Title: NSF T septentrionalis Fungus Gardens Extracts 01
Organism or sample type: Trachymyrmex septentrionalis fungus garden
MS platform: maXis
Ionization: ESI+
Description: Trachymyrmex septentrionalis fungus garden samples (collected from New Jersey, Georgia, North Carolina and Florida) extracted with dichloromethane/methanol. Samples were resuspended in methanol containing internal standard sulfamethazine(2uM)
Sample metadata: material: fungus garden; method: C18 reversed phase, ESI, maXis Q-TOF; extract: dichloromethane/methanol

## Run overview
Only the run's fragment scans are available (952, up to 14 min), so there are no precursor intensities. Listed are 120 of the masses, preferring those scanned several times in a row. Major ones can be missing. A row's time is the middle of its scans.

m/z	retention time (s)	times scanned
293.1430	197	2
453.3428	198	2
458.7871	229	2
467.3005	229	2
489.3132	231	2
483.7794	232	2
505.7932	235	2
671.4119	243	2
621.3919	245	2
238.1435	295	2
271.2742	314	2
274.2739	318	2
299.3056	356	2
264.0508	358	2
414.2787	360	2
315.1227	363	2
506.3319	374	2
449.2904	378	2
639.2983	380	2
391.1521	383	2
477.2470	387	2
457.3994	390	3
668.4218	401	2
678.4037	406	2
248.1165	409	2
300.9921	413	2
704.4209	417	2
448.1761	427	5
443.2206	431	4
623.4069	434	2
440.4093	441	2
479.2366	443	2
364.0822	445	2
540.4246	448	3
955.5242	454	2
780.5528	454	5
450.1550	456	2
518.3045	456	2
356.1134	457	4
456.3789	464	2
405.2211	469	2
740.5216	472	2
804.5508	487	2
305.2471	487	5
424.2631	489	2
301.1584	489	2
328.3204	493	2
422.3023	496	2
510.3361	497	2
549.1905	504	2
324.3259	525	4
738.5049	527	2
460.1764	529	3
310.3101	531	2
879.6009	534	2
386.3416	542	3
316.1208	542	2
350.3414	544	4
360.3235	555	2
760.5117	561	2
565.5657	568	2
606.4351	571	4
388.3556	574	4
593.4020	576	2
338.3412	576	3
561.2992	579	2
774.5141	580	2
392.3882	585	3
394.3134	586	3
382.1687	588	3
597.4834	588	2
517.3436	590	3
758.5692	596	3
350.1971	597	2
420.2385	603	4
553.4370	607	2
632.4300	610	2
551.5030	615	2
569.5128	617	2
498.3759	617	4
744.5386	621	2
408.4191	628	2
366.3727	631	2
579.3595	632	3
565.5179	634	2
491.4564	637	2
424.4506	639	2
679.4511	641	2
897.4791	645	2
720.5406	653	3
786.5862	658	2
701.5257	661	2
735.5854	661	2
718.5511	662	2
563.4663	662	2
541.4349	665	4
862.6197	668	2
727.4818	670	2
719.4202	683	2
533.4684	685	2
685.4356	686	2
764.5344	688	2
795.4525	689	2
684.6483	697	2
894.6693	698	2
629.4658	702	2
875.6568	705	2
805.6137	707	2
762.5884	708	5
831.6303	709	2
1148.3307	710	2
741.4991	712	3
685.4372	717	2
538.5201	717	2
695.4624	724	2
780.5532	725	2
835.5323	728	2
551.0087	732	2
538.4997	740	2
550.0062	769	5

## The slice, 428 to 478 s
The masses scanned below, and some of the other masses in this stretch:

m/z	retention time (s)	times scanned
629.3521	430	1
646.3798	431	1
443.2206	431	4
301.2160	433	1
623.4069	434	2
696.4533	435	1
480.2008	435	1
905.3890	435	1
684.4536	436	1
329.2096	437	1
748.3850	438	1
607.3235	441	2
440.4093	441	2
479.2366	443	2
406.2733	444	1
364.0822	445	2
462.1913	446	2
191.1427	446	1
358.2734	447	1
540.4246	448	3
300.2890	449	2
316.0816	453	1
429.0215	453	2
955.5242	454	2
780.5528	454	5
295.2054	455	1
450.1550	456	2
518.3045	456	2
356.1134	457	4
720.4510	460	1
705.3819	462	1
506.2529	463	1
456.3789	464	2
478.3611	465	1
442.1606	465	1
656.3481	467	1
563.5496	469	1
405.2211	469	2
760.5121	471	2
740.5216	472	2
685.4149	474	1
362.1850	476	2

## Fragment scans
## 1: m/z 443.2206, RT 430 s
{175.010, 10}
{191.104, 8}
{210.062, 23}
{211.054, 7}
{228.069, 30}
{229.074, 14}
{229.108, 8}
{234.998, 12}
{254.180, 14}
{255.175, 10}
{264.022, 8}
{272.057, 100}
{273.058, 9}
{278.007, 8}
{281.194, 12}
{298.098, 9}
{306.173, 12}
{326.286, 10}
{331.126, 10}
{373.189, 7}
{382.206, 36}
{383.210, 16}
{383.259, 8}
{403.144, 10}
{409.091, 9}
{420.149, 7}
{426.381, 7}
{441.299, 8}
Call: Candidate ion formulas, none certain: C21H35N2O6S+ 0.11.

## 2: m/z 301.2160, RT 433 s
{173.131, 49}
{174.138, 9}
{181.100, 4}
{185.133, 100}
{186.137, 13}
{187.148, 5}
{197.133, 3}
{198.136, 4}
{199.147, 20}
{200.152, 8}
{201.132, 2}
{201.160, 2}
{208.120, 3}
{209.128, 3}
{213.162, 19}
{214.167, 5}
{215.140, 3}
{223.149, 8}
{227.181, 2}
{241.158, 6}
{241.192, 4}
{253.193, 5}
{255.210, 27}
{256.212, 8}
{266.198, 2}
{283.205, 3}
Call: Composition C20H29O2+; not identified further. A better scan would help confirm this. Confidence 0.97.
Peaks: 255.210 C19H27+ loss of CH2O2; 241.158 C17H21O+ loss of C3H8O; 199.147 C15H19+ loss of C5H10O2; 187.148 C14H19+ loss of C6H10O2; 185.133 C14H17+ loss of C6H12O2
Possible structures for C20H28O2 [M+H]+ (probability): dehydroabietic acid, CC(C)c1ccc2c(c1)CCC1C(C)(C(=O)O)CCCC21C: 0.09; CC(C)c1ccc2c(c1)CCC1C(C)(OC=O)CCCC21C: 0.05; C=C1CC2C1CC=C1C2CCC2C(C)(C(=O)O)CCCC12C: 0.03; something else: 0.83

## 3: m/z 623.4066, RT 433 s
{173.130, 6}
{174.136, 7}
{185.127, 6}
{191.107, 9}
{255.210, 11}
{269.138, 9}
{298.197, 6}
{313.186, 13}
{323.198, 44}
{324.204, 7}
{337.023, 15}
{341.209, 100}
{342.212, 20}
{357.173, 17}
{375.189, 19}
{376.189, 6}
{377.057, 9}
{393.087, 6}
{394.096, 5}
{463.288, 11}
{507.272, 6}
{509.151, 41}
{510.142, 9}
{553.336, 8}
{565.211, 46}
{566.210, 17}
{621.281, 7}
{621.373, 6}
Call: Composition C40H56NaO4+; not identified further. A better scan would help confirm this.

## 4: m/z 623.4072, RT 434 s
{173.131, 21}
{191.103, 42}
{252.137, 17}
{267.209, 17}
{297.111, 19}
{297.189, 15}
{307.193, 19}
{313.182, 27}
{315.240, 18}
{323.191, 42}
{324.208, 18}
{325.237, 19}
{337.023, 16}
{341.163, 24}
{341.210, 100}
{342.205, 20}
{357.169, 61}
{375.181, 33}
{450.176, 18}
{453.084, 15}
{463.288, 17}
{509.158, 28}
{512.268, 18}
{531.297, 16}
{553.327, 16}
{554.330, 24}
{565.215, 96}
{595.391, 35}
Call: Composition C40H56NaO4+; not identified further. A better scan would help confirm this. Much of the strong signal is not assigned to this ion.

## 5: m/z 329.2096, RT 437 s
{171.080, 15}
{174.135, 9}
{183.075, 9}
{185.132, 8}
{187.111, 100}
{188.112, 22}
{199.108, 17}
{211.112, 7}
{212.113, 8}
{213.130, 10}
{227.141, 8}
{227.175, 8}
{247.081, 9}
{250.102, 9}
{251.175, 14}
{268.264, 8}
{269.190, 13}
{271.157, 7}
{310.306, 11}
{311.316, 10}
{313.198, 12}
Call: C21H29O3+; most likely C21H28O3 as [M+H]+. No structure assigned. A better scan would help confirm this. Confidence 0.77.
Peaks: 269.190 C19H25O+ loss of C2H4O2; 211.112 C15H15O+ loss of C6H14O2; 187.111 C13H15O+ loss of C8H14O2; 185.132 C14H17+ loss of C7H12O3; 171.080 C12H11O+ loss of C9H18O2
Possible structures for C21H28O3 [M+H]+ (probability): methyl 7-oxodehydroabietate, COC(=O)C1(C)CCCC2(C)c3ccc(C(C)C)cc3C(=O)CC12: 0.15; something else: 0.85

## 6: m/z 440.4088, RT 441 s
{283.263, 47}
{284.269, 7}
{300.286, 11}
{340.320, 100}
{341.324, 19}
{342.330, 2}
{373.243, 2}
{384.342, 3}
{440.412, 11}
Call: Composition C27H54NO3+; not identified further. A better scan would help confirm this. Confidence 0.92.
Peaks: 440.412 precursor; 340.320 C21H42NO2+ loss of C6H12O; 283.263 C18H35O2+ loss of C9H19NO

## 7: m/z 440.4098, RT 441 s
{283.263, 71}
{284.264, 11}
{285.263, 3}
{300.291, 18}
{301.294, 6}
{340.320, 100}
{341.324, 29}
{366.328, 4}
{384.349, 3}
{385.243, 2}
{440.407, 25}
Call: Tentative composition C27H54NO3+. A better scan would help confirm this. Confidence 0.80.
Peaks: 440.407 precursor; 340.320 C21H42NO2+ loss of C6H12O; 300.291 C18H38NO2+ loss of C9H16O; 283.263 C18H35O2+ loss of C9H19NO

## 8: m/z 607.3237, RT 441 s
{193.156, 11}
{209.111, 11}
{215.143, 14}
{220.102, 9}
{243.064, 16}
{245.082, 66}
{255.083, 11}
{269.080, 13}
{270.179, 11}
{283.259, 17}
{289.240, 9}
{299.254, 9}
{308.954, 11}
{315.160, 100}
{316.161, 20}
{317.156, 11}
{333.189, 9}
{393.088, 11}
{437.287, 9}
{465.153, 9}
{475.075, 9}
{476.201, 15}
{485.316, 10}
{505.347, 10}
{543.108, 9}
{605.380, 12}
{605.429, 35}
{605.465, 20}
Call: Tentative composition C34H48NaO8+.

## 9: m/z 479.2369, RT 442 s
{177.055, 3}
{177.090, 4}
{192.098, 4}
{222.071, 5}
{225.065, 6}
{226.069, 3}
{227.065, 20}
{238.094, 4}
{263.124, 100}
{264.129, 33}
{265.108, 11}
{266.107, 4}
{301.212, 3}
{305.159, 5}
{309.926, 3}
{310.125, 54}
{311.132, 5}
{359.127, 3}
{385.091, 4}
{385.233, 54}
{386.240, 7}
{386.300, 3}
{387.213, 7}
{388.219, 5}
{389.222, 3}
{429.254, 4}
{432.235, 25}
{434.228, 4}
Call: Tentative composition C22H36N2NaO8+. Confidence 0.64.
Peaks: 385.233 C19H33N2O6+ loss of C3H3NaO2; 310.125 C13H21NNaO6+ loss of C9H15NO2; 305.159 C14H25O7+ loss of C8H11N2NaO; 265.108 C14H17O5+; 227.065 C9H11N2O5+; 225.065 C13H9N2O2+

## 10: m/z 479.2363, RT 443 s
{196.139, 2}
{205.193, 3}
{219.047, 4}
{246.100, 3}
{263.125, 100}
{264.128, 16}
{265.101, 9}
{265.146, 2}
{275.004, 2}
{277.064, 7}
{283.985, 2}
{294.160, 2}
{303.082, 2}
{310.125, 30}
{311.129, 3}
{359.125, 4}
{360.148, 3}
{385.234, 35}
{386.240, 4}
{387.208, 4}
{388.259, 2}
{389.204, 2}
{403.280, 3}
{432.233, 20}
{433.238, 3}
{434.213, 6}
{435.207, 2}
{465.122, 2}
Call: Tentative composition C22H36N2NaO8+. Confidence 0.64.
Peaks: 434.213 C21H33NNaO7+ loss of CH3NO; 387.208 C16H32N2NaO7+ loss of C6H4O; 385.234 C19H33N2O6+ loss of C3H3NaO2; 310.125 C13H21NNaO6+ loss of C9H15NO2; 277.064 C7H14N2NaO8+; 265.101 C7H18N2NaO7+; 263.125 C13H20NaO4+; 219.047 C6H12NaO7+

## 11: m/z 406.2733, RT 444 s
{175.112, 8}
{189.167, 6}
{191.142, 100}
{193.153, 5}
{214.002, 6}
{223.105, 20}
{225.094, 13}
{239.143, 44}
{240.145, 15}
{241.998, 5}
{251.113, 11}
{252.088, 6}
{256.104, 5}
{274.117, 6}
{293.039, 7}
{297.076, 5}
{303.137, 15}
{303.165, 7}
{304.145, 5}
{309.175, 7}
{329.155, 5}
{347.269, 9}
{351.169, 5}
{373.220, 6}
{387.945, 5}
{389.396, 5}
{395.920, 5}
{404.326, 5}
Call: Composition C27H36NO2+; not identified further. A better scan would help confirm this.

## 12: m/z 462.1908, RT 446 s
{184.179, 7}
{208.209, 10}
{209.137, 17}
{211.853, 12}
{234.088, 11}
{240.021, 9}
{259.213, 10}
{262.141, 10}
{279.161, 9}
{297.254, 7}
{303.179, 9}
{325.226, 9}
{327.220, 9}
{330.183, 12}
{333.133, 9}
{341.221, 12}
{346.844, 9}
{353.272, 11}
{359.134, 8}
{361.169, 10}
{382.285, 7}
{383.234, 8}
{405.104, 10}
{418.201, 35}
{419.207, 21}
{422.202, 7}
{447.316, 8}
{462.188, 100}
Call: Precursor loses CO2 to 418.201.

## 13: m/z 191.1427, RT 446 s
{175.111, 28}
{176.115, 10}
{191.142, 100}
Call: C13H19O+; most likely C13H18O as [M+H]+. No structure assigned. Confidence 0.75.
Peaks: 191.142 precursor; 175.111 C12H15O+ loss of CH4

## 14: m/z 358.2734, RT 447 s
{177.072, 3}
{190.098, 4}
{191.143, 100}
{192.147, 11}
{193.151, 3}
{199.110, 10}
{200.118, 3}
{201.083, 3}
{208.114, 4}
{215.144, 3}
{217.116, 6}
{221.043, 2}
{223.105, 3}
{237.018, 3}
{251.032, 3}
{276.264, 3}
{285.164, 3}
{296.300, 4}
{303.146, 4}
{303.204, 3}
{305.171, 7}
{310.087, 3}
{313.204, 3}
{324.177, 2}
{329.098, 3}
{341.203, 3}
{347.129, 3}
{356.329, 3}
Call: Tentative composition C23H36NO2+. A better scan would help confirm this. Confidence 0.84.
Peaks: 191.143 C13H19O+ loss of C10H17NO

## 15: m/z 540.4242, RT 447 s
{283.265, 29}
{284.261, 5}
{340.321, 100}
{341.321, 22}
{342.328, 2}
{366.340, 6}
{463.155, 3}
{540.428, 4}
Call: Tentative composition C31H58NO6+. A better scan would help confirm this. Confidence 0.83.
Peaks: 540.428 precursor; 340.321 C21H42NO2+

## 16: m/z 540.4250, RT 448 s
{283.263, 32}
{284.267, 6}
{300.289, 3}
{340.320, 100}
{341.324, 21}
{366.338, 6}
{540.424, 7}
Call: C31H58NO6+; most likely C31H57NO6 as [M+H]+. No structure assigned. Confidence 0.81. Class: Fatty Acyls.
Peaks: 540.424 precursor; 340.320 C21H42NO2+; 283.263 C18H35O2+
Possible structures for C31H57NO6 [M+H]+ (probability): CCCCCCCCCCCCCCCC(=O)OCCN1C(C)(C)CC(OC(=O)CCC(=O)O)CC1(C)C (in silico): 0.23; something else: 0.77

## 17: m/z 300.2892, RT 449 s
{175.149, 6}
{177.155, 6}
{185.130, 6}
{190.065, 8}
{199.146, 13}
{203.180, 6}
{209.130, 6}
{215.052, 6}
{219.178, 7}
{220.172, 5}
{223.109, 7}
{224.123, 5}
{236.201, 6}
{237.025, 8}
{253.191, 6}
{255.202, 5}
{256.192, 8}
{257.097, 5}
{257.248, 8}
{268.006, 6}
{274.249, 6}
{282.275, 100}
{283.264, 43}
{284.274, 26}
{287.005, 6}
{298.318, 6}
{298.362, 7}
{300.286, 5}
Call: Composition C18H38NO2+; not identified further.

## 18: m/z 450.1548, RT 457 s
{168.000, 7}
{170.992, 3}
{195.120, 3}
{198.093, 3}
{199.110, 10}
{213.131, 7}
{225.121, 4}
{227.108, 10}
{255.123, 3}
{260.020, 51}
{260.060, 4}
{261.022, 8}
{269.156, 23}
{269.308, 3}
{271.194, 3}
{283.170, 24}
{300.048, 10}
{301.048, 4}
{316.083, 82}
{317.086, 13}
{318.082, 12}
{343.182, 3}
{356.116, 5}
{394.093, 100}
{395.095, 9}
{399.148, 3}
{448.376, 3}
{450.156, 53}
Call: Tentative composition C26H28NO2S2+. Confidence 0.71.
Peaks: 450.156 precursor; 394.093 C22H20NO2S2+ loss of C4H8; 316.083 C17H18NOS2+ loss of C9H10O; 300.048 C19H10NOS+; 260.020 C13H10NOS2+ loss of C13H18O; 213.131 C12H21OS+

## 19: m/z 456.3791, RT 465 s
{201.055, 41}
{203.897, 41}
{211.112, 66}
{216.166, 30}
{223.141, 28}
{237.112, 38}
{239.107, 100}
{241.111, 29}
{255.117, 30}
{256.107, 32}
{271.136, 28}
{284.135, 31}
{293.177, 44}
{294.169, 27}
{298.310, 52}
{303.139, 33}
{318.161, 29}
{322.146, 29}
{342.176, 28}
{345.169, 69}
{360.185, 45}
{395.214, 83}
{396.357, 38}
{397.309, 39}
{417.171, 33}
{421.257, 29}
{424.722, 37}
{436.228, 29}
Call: Precursor loses C2H4O2 to 396.357.

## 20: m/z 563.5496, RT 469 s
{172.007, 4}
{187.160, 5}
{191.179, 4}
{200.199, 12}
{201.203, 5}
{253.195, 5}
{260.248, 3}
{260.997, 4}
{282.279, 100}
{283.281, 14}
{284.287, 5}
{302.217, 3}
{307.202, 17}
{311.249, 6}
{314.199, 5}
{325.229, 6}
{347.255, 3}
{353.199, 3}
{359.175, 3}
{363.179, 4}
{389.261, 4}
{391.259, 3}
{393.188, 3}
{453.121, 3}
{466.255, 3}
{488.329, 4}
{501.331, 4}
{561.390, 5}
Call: Tentative composition C36H71N2O2+. Confidence 0.80.
Peaks: 282.279 C18H36NO+; 253.195 C19H25+

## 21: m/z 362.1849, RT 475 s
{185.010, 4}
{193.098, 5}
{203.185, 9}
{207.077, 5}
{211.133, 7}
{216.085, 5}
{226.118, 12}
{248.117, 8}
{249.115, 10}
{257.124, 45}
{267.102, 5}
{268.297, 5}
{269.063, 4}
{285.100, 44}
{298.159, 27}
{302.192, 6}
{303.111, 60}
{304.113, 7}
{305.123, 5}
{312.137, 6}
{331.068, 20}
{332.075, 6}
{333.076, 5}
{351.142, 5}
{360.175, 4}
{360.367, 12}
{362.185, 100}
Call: Precursor loses C3H9N to 303.111.

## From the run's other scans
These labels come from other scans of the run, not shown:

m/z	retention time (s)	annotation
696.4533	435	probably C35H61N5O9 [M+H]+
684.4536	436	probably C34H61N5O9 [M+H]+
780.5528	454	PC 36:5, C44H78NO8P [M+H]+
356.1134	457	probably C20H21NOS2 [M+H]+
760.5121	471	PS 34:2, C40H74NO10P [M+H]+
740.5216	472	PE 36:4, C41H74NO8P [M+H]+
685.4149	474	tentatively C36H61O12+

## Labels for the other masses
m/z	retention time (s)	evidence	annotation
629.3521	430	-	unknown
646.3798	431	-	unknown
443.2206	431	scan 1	unknown
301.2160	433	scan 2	probably C20H29O2+
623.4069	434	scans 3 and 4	probably C40H56NaO4+
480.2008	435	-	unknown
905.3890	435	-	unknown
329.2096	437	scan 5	probably C21H28O3 [M+H]+
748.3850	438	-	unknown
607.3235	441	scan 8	tentatively C34H48NaO8+
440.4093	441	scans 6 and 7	probably C27H54NO3+
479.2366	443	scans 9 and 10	tentatively C22H36N2NaO8+
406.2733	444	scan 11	probably C27H36NO2+
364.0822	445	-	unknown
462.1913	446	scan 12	unknown
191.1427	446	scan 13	probably C13H18O [M+H]+
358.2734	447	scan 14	tentatively C23H36NO2+
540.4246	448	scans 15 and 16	probably C31H57NO6 [M+H]+
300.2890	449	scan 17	probably C18H38NO2+
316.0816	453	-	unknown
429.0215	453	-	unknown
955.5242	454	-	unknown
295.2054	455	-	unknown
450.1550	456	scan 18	tentatively C26H28NO2S2+
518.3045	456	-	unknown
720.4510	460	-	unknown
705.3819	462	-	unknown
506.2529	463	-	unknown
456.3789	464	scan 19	unknown
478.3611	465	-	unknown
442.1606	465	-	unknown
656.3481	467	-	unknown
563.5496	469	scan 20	tentatively C36H71N2O2+
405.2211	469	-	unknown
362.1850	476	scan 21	unknown